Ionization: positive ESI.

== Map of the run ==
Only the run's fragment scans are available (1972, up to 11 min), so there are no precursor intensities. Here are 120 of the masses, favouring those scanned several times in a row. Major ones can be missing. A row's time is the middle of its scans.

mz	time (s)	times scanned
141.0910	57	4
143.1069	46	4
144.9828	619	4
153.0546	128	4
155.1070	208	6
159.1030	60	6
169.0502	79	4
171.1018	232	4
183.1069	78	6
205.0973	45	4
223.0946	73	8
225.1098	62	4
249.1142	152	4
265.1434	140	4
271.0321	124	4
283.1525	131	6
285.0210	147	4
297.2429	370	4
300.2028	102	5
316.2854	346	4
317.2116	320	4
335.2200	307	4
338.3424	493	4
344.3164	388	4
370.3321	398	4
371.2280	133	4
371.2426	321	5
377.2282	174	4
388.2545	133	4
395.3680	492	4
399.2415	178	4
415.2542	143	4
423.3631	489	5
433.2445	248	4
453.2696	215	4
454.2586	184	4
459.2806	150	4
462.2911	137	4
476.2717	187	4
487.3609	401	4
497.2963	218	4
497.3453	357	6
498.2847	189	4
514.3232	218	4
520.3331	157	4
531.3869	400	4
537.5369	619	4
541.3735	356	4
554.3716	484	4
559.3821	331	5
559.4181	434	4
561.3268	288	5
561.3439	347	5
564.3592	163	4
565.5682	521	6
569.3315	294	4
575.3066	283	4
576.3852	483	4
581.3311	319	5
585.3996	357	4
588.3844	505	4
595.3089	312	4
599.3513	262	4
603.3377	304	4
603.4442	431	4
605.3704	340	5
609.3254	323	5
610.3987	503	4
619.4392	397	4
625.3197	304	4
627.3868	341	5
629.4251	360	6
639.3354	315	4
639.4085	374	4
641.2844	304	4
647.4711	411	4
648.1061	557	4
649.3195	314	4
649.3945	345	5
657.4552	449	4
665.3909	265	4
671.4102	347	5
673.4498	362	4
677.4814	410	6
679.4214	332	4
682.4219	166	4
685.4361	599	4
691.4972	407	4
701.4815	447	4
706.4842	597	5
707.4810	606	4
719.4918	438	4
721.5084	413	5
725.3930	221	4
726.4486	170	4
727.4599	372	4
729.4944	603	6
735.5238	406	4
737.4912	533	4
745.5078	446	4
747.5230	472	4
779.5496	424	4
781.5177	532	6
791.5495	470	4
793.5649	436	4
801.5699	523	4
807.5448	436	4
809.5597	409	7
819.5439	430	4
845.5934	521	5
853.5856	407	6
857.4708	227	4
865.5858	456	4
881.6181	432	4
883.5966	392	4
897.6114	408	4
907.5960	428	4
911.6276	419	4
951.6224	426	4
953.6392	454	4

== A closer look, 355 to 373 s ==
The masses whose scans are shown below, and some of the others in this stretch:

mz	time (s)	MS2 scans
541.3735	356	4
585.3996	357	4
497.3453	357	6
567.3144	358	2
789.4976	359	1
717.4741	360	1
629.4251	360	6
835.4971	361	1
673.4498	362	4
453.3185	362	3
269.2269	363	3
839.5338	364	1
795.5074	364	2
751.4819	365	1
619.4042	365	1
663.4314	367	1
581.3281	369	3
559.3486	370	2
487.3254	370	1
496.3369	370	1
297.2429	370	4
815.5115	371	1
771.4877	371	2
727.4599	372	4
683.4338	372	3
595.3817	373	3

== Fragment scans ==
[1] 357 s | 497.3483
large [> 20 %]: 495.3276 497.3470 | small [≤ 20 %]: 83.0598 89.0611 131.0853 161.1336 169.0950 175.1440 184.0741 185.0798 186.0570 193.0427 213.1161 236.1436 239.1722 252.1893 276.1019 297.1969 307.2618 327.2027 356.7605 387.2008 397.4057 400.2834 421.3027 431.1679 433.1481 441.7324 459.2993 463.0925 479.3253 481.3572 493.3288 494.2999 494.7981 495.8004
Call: Low-mass fragments fit 131.0853 C10H11+, 83.0598 C4H7N2+.

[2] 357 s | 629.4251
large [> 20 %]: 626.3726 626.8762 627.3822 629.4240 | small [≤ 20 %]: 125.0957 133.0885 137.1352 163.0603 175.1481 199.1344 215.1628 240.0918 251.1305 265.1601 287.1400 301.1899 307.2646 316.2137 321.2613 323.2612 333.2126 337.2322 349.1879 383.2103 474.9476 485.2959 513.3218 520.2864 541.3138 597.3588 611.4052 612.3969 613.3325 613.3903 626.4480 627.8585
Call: Losses from the precursor: NH3 to 612.3969. Low-mass fragments fit 125.0957 C8H13O+.

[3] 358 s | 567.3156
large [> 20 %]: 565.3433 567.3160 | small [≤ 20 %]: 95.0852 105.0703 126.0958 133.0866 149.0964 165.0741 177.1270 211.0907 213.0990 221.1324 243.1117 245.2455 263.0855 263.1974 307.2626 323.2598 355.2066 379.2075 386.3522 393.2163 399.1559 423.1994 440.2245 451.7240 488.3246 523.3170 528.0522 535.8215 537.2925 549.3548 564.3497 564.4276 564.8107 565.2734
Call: Best ion formula, uncertain: C28H48NaO10+. Another ion of the same compound would help confirm this.

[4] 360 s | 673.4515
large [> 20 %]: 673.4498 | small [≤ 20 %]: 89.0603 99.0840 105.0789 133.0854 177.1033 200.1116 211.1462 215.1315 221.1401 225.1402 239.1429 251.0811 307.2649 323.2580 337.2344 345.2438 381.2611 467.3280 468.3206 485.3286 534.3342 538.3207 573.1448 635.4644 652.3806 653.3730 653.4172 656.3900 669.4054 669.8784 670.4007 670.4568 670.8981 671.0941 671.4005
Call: Low-mass fragments fit 89.0603 C4H9O2+. Often a marker: 89.0603 (polyethylene glycol unit); isomers are possible.

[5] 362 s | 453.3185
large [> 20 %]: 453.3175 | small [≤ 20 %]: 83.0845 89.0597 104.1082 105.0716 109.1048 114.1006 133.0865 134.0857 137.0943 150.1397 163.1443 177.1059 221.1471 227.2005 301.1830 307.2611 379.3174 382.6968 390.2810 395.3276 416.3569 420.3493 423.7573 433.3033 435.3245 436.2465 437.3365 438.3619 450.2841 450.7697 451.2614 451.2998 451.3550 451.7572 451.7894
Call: Tentatively Sorbitan stearate, CCCCCCCCCCCCCCCCCC(=O)OCC(O)C1OCC(O)C1O or a related isomer (C24H46O6, [M+Na]+).

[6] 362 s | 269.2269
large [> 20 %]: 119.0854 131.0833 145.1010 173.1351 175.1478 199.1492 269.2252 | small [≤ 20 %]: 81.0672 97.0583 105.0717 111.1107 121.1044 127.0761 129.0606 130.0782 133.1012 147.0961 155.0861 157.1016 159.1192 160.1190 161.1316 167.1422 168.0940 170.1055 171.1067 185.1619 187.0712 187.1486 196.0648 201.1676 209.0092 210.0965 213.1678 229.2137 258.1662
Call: Best ion formula, uncertain: C20H29+.

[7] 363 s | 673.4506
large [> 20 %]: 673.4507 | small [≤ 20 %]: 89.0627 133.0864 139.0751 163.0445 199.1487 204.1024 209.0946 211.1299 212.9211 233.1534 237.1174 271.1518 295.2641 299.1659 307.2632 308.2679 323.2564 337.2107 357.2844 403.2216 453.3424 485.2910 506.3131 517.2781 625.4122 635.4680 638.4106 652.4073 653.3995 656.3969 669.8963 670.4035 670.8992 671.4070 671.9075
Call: Best ion formula, uncertain: C34H66NaO11+. This spectrum alone may not be enough to confirm it.

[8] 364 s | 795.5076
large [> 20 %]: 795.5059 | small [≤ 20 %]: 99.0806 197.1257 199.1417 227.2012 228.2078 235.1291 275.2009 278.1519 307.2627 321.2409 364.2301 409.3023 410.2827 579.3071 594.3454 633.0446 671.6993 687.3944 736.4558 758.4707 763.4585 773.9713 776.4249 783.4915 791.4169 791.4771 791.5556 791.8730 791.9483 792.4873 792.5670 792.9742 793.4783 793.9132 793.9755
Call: Best ion formula, uncertain: C38H76NaO15+. Another ion of the same compound would help confirm this.

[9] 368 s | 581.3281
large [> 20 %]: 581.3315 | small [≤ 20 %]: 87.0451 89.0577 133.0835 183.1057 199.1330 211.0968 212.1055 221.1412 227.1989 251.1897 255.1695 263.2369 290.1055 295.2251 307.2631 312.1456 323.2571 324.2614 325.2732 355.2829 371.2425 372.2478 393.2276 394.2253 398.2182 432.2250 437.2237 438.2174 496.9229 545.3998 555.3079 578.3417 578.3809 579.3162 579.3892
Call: The ion is C29H50NaO10+. A better scan would help confirm this.

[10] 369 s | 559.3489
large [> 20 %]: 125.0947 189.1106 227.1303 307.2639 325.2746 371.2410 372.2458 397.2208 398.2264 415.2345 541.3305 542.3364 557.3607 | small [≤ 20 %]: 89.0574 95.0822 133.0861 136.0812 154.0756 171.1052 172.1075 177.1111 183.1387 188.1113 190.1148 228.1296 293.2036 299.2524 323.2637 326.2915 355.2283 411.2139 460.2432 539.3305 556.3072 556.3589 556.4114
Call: Best ion formula, uncertain: C29H51O10+. A better scan would help confirm this.

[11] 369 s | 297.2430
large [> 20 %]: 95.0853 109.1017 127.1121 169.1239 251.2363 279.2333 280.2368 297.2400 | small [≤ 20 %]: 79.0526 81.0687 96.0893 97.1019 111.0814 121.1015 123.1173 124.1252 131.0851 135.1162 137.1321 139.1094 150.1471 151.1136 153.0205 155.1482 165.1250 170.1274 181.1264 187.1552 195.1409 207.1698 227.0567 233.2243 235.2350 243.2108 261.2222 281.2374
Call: The ion is C18H33O3+. A better scan would help confirm this.

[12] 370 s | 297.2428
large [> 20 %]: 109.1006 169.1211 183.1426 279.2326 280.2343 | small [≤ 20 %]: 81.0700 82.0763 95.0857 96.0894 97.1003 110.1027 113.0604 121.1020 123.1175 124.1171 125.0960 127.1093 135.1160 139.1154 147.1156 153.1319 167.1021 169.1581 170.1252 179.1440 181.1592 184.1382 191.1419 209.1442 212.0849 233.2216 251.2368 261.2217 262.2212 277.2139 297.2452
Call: The ion is C18H33O3+. A better scan would help confirm this.
Peak formulas, by exact mass: 81.0700 C6H9+ | 95.0857 C7H11+ | 97.1003 C7H13+ | 109.1006 C8H13+ | 113.0604 C6H9O2+ | 121.1020 C9H13+ | 123.1175 C9H15+ | 125.0960 C8H13O+ | 135.1160 C10H15+ | 147.1156 C11H15+ | 169.1211 C10H17O2+ | 169.1581 C11H21O+ | 181.1592 C12H21O+ | 251.2368 C17H31O+ (CH2O2 lost) | 261.2217 C18H29O+ (2 H2O lost) | 279.2326 C18H31O2+ (H2O lost) | 297.2452 C18H33O3+ precursor

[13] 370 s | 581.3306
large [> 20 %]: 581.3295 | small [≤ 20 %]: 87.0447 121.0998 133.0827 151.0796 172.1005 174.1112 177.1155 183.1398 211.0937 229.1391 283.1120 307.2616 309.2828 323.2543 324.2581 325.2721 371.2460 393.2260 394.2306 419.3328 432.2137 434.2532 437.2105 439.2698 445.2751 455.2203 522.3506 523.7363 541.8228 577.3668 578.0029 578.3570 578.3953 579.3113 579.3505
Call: The ion is C29H50NaO10+. A better scan would help confirm this.

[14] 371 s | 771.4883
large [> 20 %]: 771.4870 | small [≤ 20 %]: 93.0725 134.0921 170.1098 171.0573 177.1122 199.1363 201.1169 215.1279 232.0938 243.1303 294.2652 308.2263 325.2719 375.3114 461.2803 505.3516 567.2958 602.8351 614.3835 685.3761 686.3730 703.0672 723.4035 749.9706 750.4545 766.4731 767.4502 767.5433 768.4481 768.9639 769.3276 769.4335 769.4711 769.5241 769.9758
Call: Best ion formula, uncertain: C41H71O13+. A better scan would help confirm this.

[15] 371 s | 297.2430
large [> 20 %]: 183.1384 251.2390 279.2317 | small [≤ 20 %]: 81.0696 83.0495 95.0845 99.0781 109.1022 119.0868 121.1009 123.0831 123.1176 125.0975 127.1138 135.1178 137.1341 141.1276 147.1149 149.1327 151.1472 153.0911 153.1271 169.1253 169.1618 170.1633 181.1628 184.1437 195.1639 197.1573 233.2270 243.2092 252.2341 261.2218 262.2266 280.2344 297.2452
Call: C18H33O3+; most likely C18H32O3 as [M+H]+. No structure assigned.
Peak formulas, by exact mass: 81.0696 C6H9+ | 95.0845 C7H11+ | 121.1009 C9H13+ | 141.1276 C9H17O+ | 149.1327 C11H17+ | 151.1472 C11H19+ | 153.1271 C10H17O+ | 183.1384 C11H19O2+ | 233.2270 C17H29+ (CH2O2 + H2O lost) | 243.2092 C18H27+ (3 H2O lost) | 261.2218 C18H29O+ (2 H2O lost) | 279.2317 C18H31O2+ (H2O lost) | 297.2452 C18H33O3+ precursor

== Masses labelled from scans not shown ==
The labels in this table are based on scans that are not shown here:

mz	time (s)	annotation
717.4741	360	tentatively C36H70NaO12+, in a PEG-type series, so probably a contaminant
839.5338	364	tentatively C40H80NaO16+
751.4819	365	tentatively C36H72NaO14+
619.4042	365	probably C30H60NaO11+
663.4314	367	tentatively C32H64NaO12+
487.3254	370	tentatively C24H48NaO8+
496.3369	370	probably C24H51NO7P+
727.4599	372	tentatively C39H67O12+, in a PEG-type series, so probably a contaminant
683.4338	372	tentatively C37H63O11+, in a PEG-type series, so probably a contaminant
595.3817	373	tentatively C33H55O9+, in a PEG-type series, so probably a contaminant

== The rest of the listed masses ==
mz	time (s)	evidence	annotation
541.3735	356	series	probably an ethoxylated polymer, in a series 44.026 Da apart in neutral mass
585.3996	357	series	probably an ethoxylated polymer, in a series 44.026 Da apart in neutral mass
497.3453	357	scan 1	unlabelled
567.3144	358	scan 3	tentatively C28H48NaO10+
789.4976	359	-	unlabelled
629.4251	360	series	probably an ethoxylated polymer, in a series 44.026 Da apart in neutral mass
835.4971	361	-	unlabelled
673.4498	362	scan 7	tentatively C34H66NaO11+, in a PEG-type series, so probably a contaminant
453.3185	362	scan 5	tentatively Sorbitan stearate or an isomer, C24H46O6 [M+Na]+, usually a lab contaminant
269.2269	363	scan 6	tentatively C20H29+
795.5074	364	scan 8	tentatively C38H76NaO15+
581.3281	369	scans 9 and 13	probably C29H50NaO10+
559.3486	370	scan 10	tentatively C29H51O10+
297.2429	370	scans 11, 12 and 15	probably C18H32O3 [M+H]+
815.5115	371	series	probably an ethoxylated polymer, in a series 44.026 Da apart in neutral mass
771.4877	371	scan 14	tentatively C41H71O13+, in a PEG-type series, so probably a contaminant